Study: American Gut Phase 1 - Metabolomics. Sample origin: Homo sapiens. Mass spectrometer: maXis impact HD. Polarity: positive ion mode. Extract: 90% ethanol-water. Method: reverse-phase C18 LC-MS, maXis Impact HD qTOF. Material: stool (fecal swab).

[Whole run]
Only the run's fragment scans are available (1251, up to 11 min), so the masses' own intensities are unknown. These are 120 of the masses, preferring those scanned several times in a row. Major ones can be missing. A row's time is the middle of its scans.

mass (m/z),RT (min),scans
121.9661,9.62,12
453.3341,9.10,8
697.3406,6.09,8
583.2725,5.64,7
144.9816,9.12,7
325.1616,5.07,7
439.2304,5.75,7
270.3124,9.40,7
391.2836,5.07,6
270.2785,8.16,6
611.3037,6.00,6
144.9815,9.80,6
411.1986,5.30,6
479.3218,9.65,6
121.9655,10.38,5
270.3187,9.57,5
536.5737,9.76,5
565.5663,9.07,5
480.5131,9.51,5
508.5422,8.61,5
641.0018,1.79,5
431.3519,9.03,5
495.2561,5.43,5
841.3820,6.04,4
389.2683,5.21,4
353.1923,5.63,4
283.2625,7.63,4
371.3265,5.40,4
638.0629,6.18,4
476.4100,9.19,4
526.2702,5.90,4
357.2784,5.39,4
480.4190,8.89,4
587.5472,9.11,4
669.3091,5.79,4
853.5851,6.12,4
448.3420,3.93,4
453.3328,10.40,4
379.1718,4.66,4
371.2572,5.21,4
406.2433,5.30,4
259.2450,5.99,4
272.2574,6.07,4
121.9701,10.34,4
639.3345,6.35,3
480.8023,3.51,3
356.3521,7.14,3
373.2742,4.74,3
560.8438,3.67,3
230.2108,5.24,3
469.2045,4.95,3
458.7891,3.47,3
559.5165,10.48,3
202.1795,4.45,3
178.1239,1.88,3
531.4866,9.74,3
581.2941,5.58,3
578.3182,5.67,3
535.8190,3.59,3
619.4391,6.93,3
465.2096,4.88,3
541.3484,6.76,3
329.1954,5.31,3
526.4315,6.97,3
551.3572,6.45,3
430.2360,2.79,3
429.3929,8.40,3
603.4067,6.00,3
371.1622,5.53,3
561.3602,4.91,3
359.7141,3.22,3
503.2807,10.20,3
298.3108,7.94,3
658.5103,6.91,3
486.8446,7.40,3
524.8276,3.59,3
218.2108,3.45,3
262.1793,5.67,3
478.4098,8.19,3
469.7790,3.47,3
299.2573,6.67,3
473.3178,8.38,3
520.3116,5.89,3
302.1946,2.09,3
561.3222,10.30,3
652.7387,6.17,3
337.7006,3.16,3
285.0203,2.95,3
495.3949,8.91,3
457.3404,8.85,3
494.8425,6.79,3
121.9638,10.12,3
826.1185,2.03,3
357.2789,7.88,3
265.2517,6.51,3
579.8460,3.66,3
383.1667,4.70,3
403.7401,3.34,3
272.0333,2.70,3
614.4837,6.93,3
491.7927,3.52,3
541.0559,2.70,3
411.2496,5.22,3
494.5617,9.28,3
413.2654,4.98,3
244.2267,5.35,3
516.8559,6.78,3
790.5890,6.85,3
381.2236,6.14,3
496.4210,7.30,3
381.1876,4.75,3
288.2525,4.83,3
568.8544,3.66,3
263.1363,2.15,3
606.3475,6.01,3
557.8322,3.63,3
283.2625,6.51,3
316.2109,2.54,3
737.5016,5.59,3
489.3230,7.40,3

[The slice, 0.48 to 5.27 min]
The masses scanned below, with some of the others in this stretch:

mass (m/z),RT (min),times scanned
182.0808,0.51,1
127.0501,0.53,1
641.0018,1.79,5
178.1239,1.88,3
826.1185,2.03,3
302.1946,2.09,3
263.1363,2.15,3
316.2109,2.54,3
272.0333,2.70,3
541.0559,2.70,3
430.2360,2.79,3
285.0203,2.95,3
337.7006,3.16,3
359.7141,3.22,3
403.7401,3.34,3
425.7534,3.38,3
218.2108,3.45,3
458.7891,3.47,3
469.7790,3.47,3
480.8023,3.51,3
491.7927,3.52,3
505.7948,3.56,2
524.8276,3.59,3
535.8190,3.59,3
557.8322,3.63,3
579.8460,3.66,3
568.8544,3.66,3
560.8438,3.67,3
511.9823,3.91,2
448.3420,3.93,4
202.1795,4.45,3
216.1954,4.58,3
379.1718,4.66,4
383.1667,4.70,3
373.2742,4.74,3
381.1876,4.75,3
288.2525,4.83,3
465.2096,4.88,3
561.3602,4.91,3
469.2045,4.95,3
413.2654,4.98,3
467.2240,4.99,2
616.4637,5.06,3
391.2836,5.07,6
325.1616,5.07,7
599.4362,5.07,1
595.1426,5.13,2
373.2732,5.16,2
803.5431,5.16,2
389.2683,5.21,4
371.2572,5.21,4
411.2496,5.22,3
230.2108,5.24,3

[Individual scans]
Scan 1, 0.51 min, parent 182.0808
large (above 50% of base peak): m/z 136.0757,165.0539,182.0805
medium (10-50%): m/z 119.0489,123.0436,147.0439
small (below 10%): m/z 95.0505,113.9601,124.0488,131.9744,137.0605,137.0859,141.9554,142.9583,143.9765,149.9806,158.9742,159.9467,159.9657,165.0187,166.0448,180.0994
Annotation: [M+H]+, C9H11NO3, Oc1ccc(CC(N)C(=O)O)cc1, Tyrosine [level 2]. Class: Carboxylic acids and derivatives.
Annotated peaks: m/z 119.0489 C8H7O+ (loss of CH5NO2); m/z 123.0436 C7H7O2+ (loss of C2H5NO); m/z 136.0757 C8H10NO+ (loss of CH2O2); m/z 147.0439 C9H7O2+ (loss of H2O + NH3); m/z 165.0539 C9H9O3+ (loss of NH3); m/z 182.0805 C9H12NO3+ precursor

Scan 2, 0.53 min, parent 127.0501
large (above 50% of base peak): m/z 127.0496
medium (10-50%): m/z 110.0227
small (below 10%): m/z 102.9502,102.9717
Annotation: Likely formula C5H6N2O2 ([M+H]+, ion C5H7N2O2+).
Annotated peaks: m/z 110.0227 C5H4NO2+ (loss of NH3); m/z 127.0496 C5H7N2O2+ precursor
Structure candidates for C5H6N2O2 [M+H]+, most likely first: 6-methyl-1H-pyrimidine-2,4-dione, Cc1cc(=O)[nH]c(=O)[nH]1, p=0.34; 5-Methylisoxazole-3-carboxamide, Cc1cc(C(N)=O)no1, p=0.03; something else, p=0.63

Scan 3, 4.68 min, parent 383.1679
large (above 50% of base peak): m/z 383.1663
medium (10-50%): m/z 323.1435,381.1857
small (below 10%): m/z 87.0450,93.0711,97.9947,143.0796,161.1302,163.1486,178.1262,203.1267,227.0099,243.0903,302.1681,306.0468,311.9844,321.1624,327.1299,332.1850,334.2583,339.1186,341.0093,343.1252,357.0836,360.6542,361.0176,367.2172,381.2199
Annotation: Ion formula probably C17H28NaO8+. This scan alone may not settle the call.

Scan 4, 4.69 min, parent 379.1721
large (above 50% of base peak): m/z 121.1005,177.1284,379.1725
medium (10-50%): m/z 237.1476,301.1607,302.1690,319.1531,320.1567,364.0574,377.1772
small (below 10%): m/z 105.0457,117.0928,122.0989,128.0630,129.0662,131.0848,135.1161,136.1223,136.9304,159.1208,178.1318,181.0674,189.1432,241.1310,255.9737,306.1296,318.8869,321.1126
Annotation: Ion formula probably C18H28NaO7+.

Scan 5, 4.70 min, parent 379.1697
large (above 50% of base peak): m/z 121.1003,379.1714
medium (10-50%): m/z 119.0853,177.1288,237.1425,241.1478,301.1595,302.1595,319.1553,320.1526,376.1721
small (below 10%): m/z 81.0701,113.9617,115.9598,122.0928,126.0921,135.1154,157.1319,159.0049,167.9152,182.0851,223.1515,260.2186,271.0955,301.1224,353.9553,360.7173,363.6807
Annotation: Ion formula probably C21H25F2O4+. This scan alone may not settle the call.
Annotated peaks: m/z 81.0701 C6H9+; m/z 119.0853 C9H11+; m/z 121.1003 C9H13+; m/z 177.1288 C9H18FO2+; m/z 271.0955 C16H15O4+; m/z 379.1714 C21H25F2O4+ precursor
Structure candidates for C21H24F2O4 [M+H]+, most likely first: CC(F)(F)C(=O)OCC(=O)Oc1ccc(C2C3CC4CC(C3)CC2C4)cc1, p=0.27; something else, p=0.73

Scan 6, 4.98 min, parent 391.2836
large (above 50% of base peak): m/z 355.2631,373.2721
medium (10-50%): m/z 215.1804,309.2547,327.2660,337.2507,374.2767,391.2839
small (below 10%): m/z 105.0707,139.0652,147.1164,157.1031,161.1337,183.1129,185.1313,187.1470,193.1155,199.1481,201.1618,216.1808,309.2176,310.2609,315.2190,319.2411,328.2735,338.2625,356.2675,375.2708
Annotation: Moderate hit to 12-Ketolithocholic acid, CC(CCC(=O)O)C1CCC2C3CCC4CC(O)CCC4(C)C3CC(=O)C12C; C24H38O4 as [M+H]+. The formula is firmer than the structure. The spectrum does not separate it from 3a,7k-chenodeoxy-cholic-acid (CC(CCC(=O)O)C1CCC2C3C(=O)CC4CC(O)CCC4(C)C3CCC12C).
Annotated peaks: m/z 199.1481 C15H19+; m/z 215.1804 C16H23+; m/z 319.2411 C24H31+; m/z 327.2660 C23H35O+ (loss of CH2O2 + H2O); m/z 337.2507 C24H33O+ (loss of 3 H2O); m/z 355.2631 C24H35O2+ (loss of 2 H2O); m/z 373.2721 C24H37O3+ (loss of H2O); m/z 391.2839 C24H39O4+ precursor

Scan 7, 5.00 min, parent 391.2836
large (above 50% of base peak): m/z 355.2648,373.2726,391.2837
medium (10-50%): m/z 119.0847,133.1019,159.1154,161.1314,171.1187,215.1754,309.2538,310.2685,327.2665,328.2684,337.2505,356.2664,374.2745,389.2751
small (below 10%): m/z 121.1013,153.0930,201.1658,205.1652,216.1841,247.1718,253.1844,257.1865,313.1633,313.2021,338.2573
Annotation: Composition C24H39O4+; not identified further. This scan alone may not settle the call.

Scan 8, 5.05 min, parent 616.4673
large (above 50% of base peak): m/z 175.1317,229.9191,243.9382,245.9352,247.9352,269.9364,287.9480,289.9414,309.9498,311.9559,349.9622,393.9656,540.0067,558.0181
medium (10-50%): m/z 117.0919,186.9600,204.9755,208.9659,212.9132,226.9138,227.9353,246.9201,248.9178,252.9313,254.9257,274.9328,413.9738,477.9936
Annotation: Ion formula probably C30H66NO11+. This scan alone may not settle the call. Some main peaks are unassigned, so the spectrum may be mixed.

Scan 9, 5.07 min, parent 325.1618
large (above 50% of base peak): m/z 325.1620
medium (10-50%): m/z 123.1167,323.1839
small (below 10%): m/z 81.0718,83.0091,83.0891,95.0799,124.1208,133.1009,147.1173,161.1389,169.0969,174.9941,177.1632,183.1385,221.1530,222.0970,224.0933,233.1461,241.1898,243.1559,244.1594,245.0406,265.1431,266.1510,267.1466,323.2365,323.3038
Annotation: Ion formula probably C15H26NaO6+. This scan alone may not settle the call.
Annotated peaks: m/z 123.1167 C9H15+; m/z 133.1009 C10H13+; m/z 147.1173 C11H15+; m/z 177.1632 C13H21+; m/z 183.1385 C11H19O2+; m/z 221.1530 C14H21O2+; m/z 243.1559 C11H24NaO4+ (loss of C4H2O2); m/z 265.1431 C15H21O4+; m/z 325.1620 C15H26NaO6+ precursor

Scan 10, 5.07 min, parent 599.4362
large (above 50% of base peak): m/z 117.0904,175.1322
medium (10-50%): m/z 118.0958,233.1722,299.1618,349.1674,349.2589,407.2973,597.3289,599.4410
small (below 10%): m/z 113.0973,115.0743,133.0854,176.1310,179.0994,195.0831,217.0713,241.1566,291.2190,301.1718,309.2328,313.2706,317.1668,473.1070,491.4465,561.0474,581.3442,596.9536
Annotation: [M+H]+ of C30H62O11; best candidate, uncertain: PPG (10), CC(O)COC(C)COC(C)COC(C)COC(C)COC(C)COC(C)COC(C)COC(C)COC(C)CO. Class: Organooxygen compounds.
Annotated peaks: m/z 115.0743 C6H11O2+; m/z 117.0904 C6H13O2+; m/z 133.0854 C6H13O3+; m/z 175.1322 C9H19O3+; m/z 217.0713 C9H13O6+; m/z 299.1618 C19H23O3+; m/z 349.2589 C18H37O6+; m/z 407.2973 C21H43O7+; m/z 599.4410 C30H63O11+ precursor
Structure candidates for C30H62O11 [M+H]+, most likely first: PPG (10), CC(O)COC(C)COC(C)COC(C)COC(C)COC(C)COC(C)COC(C)COC(C)COC(C)CO, p=0.57; CC(O)COC(C)COC(C)COC(C)COC(C)COCC(C)OCC(C)OCC(C)OCC(C)OCC(C)O, p=0.17; something else, p=0.26

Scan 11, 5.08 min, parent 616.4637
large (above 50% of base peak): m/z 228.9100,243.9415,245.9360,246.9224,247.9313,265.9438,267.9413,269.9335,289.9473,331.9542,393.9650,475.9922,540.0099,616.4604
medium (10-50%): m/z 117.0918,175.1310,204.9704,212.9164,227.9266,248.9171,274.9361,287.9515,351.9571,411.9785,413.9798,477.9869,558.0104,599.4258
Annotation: Comes out with scan 10, and the two masses fit one molecule, C30H62O11, as [M+H]+ there and [M+NH4]+ here. So this ion is probably C30H66NO11+.

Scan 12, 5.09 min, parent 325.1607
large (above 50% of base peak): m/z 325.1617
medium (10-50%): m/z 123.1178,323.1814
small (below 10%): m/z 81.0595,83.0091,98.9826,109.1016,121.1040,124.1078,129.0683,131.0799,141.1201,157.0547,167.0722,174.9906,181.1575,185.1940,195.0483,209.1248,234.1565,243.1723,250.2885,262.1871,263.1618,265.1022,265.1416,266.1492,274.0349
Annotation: Ion formula probably C15H26NaO6+. This scan alone may not settle the call.

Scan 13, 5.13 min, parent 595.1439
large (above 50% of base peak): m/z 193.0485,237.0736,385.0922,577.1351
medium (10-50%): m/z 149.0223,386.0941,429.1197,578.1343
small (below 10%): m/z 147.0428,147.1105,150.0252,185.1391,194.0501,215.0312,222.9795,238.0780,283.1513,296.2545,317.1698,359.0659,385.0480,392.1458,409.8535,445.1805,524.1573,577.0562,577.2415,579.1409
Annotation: [M+H]+ of C30H26O13; best candidate, uncertain: O=C(O)c1ccc(C(=O)OCCOC(=O)c2ccc(C(=O)OCCOC(=O)c3ccc(C(=O)OCCO)cc3)cc2)cc1.
Annotated peaks: m/z 147.0428 C9H7O2+; m/z 149.0223 C8H5O3+; m/z 193.0485 C10H9O4+; m/z 385.0922 C20H17O8+; m/z 429.1197 C22H21O9+; m/z 577.1351 C30H25O12+ (loss of H2O)
Structure candidates for C30H26O13 [M+H]+, most likely first: O=C(O)c1ccc(C(=O)OCCOC(=O)c2ccc(C(=O)OCCOC(=O)c3ccc(C(=O)OCCO)cc3)cc2)cc1, p=0.58; something else, p=0.42

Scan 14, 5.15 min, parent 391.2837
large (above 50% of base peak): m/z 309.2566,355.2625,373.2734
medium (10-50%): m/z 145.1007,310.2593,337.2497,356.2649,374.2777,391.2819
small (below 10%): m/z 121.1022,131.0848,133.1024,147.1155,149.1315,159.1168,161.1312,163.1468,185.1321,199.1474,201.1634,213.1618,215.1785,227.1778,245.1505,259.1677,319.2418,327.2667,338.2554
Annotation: [M+H]+ of 12-Ketolithocholic acid (C24H38O4); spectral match. C(C)(CCC(=O)O)C1CCC2C3CCC4CC(O)CCC4(C)C3CC(=O)C12C. Belongs to Lipids and lipid-like molecules > Steroids and steroid derivatives.
Annotated peaks: m/z 145.1007 C11H13+; m/z 149.1315 C11H17+; m/z 161.1312 C12H17+; m/z 199.1474 C15H19+; m/z 201.1634 C15H21+; m/z 215.1785 C16H23+; m/z 227.1778 C17H23+; m/z 259.1677 C17H23O2+; m/z 309.2566 C23H33+; m/z 319.2418 C24H31+; m/z 327.2667 C23H35O+ (loss of CH2O2 + H2O); m/z 355.2625 C24H35O2+ (loss of 2 H2O); m/z 373.2734 C24H37O3+ (loss of H2O); m/z 391.2819 C24H39O4+ precursor

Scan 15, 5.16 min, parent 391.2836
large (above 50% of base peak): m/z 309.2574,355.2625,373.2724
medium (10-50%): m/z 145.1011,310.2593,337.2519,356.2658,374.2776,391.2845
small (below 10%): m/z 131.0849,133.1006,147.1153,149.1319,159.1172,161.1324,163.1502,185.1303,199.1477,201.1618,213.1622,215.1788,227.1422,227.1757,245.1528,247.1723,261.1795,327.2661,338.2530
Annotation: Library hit: 12-Ketolithocholic acid; C24H38O4; [M+H]+; CC(CCC(=O)O)C1CCC2C3CCC4CC(O)CCC4(C)C3CC(=O)C12C. (Lipids and lipid-like molecules > Steroids and steroid derivatives).
Annotated peaks: m/z 145.1011 C11H13+; m/z 149.1319 C11H17+; m/z 161.1324 C12H17+; m/z 199.1477 C15H19+; m/z 213.1622 C16H21+; m/z 215.1788 C16H23+; m/z 245.1528 C16H21O2+; m/z 309.2574 C23H33+; m/z 327.2661 C23H35O+ (loss of CH2O2 + H2O); m/z 337.2519 C24H33O+ (loss of 3 H2O); m/z 355.2625 C24H35O2+ (loss of 2 H2O); m/z 373.2724 C24H37O3+ (loss of H2O); m/z 391.2845 C24H39O4+ precursor

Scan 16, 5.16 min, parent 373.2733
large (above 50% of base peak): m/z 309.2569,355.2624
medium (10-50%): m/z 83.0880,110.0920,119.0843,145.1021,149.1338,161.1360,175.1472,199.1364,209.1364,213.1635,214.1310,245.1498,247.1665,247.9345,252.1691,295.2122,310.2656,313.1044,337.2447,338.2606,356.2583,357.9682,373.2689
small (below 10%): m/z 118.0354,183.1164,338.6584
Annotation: Composition C24H37O3+; not identified further. Class: Steroids and steroid derivatives.
Annotated peaks: m/z 119.0843 C9H11+; m/z 175.1472 C13H19+; m/z 183.1164 C14H15+; m/z 213.1635 C16H21+; m/z 309.2569 C23H33+ (loss of CH2O2 + H2O); m/z 310.2656 C23H34+•; m/z 338.2606 C24H34O+•; m/z 355.2624 C24H35O2+ (loss of H2O); m/z 373.2689 C24H37O3+ precursor

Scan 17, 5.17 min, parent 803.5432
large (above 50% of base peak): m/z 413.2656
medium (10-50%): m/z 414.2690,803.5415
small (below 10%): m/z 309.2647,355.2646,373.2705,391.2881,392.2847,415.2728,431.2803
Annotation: Composition C48H76NaO8+; not identified further. Class: Steroids and steroid derivatives.

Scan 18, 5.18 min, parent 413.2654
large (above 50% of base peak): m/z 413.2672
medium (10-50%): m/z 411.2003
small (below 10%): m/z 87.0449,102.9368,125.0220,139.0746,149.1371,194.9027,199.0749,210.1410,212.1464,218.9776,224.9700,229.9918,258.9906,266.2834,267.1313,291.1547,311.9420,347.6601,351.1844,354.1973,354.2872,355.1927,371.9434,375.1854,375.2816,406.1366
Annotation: Ion formula probably C24H38NaO4+. This scan alone may not settle the call.

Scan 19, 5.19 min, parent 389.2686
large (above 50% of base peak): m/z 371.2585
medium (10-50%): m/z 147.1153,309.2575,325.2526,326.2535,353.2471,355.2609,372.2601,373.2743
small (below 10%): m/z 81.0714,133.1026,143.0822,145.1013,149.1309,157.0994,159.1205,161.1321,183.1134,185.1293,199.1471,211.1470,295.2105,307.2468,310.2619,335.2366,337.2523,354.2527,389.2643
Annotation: Composition C24H37O4+; not identified further. Class: Steroids and steroid derivatives.
Annotated peaks: m/z 145.1013 C11H13+; m/z 161.1321 C12H17+; m/z 199.1471 C15H19+; m/z 309.2575 C23H33+ (loss of CH4O4); m/z 325.2526 C23H33O+ (loss of CH2O2 + H2O); m/z 335.2366 C24H31O+ (loss of 3 H2O); m/z 353.2471 C24H33O2+ (loss of 2 H2O); m/z 371.2585 C24H35O3+ (loss of H2O); m/z 389.2643 C24H37O4+ precursor

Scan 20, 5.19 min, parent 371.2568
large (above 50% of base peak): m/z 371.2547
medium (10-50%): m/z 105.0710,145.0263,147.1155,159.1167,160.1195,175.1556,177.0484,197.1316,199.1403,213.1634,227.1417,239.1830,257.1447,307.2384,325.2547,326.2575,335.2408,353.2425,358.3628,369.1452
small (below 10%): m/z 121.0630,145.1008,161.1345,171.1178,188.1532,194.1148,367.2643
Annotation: Composition C24H35O3+; not identified further.

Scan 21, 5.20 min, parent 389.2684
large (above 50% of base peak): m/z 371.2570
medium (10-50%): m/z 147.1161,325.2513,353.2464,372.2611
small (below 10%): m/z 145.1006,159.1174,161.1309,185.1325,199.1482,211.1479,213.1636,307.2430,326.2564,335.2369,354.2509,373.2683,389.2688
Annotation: Composition C24H37O4+; not identified further. Class: Steroids and steroid derivatives.
Annotated peaks: m/z 145.1006 C11H13+; m/z 147.1161 C11H15+; m/z 213.1636 C16H21+; m/z 325.2513 C23H33O+ (loss of CH2O2 + H2O); m/z 335.2369 C24H31O+ (loss of 3 H2O); m/z 353.2464 C24H33O2+ (loss of 2 H2O); m/z 371.2570 C24H35O3+ (loss of H2O); m/z 389.2688 C24H37O4+ precursor

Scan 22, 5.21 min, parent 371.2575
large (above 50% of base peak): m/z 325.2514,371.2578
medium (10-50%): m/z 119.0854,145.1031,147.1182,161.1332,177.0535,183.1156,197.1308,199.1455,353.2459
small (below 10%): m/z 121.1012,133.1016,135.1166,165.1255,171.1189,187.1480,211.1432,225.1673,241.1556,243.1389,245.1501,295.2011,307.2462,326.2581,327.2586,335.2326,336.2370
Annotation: Composition C24H35O3+; not identified further. This scan alone may not settle the call.
Annotated peaks: m/z 119.0854 C9H11+; m/z 121.1012 C9H13+; m/z 133.1016 C10H13+; m/z 135.1166 C10H15+; m/z 177.0535 C10H9O3+; m/z 183.1156 C14H15+; m/z 187.1480 C14H19+; m/z 197.1308 C15H17+; m/z 243.1389 C16H19O2+; m/z 325.2514 C23H33O+ (loss of CH2O2); m/z 353.2459 C24H33O2+ (loss of H2O); m/z 371.2578 C24H35O3+ precursor

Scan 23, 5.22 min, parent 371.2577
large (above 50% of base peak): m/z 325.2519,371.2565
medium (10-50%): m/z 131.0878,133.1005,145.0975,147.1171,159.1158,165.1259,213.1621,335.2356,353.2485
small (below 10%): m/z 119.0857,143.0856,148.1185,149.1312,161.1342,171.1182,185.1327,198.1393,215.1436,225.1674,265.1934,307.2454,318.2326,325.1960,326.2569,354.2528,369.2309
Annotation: Composition C24H35O3+; not identified further. Class: Steroids and steroid derivatives.
Annotated peaks: m/z 119.0857 C9H11+; m/z 133.1005 C10H13+; m/z 143.0856 C11H11+; m/z 147.1171 C11H15+; m/z 149.1312 C11H17+; m/z 159.1158 C12H15+; m/z 185.1327 C14H17+; m/z 213.1621 C16H21+; m/z 215.1436 C15H19O+; m/z 265.1934 C20H25+; m/z 318.2326 C24H30+•; m/z 325.2519 C23H33O+ (loss of CH2O2); m/z 335.2356 C24H31O+ (loss of 2 H2O); m/z 353.2485 C24H33O2+ (loss of H2O); m/z 371.2565 C24H35O3+ precursor

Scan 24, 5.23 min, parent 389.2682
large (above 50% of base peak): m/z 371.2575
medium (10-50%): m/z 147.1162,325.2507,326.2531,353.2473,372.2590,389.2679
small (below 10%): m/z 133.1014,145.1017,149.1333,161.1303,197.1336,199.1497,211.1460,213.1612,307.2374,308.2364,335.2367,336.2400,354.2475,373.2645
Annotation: Tentatively 3,12-Diketocholanic acid, CC(CCC(=O)O)C1CCC2C3CCC4CC(=O)CCC4(C)C3CC(=O)C12C or a related isomer (C24H36O4, [M+H]+). Class: Steroids and steroid derivatives.
Annotated peaks: m/z 145.1017 C11H13+; m/z 147.1162 C11H15+; m/z 325.2507 C23H33O+ (loss of CH2O2 + H2O); m/z 335.2367 C24H31O+ (loss of 3 H2O); m/z 353.2473 C24H33O2+ (loss of 2 H2O); m/z 371.2575 C24H35O3+ (loss of H2O); m/z 389.2679 C24H37O4+ precursor
Structure candidates for C24H36O4 [M+H]+, most likely first: 3,12-Diketocholanic acid, CC(CCC(=O)O)C1CCC2C3CCC4CC(=O)CCC4(C)C3CC(=O)C12C, p=0.32; 7,12-Dioxo-5beta-cholan-24-oic acid, CC(CCC(=O)O)C1CCC2C3C(=O)CC4CCCCC4(C)C3CC(=O)C12C, p=0.05; something else, p=0.63

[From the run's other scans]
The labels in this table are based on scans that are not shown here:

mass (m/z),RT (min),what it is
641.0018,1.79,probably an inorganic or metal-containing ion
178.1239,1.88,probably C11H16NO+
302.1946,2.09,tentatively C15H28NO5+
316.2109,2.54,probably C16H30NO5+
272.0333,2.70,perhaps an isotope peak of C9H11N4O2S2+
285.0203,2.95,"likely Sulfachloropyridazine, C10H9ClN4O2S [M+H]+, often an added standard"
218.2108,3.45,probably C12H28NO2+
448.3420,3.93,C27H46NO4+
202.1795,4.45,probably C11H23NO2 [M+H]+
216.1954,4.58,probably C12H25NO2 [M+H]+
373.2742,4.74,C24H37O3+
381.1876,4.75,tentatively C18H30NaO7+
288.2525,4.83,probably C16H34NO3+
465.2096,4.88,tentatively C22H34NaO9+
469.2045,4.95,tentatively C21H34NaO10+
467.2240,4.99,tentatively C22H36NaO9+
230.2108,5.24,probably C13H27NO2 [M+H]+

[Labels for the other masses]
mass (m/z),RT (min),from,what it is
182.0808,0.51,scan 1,"putatively Tyrosine, C9H11NO3 [M+H]+"
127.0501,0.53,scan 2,probably C5H6N2O2 [M+H]+
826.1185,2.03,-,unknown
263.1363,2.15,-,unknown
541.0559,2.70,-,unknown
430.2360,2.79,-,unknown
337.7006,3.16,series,"probably a PEG-type polymer or detergent, one of a series with steps of C2H4O"
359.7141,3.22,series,"probably a PEG-type polymer or detergent, one of a series with steps of C2H4O"
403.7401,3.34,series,"probably a PEG-type polymer or detergent, one of a series with steps of C2H4O"
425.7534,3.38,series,"probably a PEG-type polymer or detergent, one of a series with steps of C2H4O"
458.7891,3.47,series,"probably a PEG-type polymer or detergent, one of a series with steps of C2H4O"
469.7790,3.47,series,"probably a PEG-type polymer or detergent, one of a series with steps of C2H4O"
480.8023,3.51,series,"probably a PEG-type polymer or detergent, one of a series with steps of C2H4O"
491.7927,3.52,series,"probably a PEG-type polymer or detergent, one of a series with steps of C2H4O"
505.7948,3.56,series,"probably a PEG-type polymer or detergent, one of a series with steps of C2H4O"
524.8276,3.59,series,"probably a PEG-type polymer or detergent, one of a series with steps of C2H4O"
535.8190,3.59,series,"probably a PEG-type polymer or detergent, one of a series with steps of C2H4O"
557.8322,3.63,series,"probably a PEG-type polymer or detergent, one of a series with steps of C2H4O"
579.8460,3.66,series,"probably a PEG-type polymer or detergent, one of a series with steps of C2H4O"
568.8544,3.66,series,"probably a PEG-type polymer or detergent, one of a series with steps of C2H4O"
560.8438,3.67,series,"probably a PEG-type polymer or detergent, one of a series with steps of C2H4O"
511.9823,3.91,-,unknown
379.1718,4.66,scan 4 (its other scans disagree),tentatively C18H28NaO7+
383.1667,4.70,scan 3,tentatively C17H28NaO8+
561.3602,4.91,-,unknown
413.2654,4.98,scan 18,tentatively C24H38NaO4+
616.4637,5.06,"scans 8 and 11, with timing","probably [M+NH4]+ of the molecule that gives 599.4362 (tentatively PPG (10)), usually a lab contaminant"
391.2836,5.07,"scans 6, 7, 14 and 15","putatively 12-Ketolithocholic acid, C24H38O4 [M+H]+"
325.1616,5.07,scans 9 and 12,tentatively C15H26NaO6+
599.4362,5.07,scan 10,"tentatively PPG (10), C30H62O11 [M+H]+, usually a lab contaminant"
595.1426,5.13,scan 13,"tentatively O=C(O)c1ccc(C(=O)OCCOC(=O)c2ccc(C(=O)OCCOC(=O)c3ccc(C(=O)OCCO)cc3)cc2)cc1, C30H26O13 [M+H]+, usually a lab contaminant"
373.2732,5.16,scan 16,C24H37O3+
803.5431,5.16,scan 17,C48H76NaO8+
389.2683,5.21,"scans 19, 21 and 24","tentatively 3,12-Diketocholanic acid or an isomer, C24H36O4 [M+H]+"
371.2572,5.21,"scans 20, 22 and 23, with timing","probably [M+H-H2O]+ of the molecule that gives 389.2683 (tentatively 3,12-Diketocholanic acid or an isomer)"
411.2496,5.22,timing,"probably [M+Na]+ of the molecule that gives 389.2683 (tentatively 3,12-Diketocholanic acid or an isomer)"

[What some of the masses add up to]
- At 5.07 min, 2 masses probably come from one molecule, tentatively PPG (10) (C30H62O11), usually a lab contaminant: 599.4362 [M+H]+ and 616.4637 [M+NH4]+.
- At 5.21 min, 3 masses probably come from one molecule, tentatively 3,12-Diketocholanic acid or an isomer (C24H36O4): 389.2683 [M+H]+, 411.2496 [M+Na]+ and 371.2572 [M+H-H2O]+.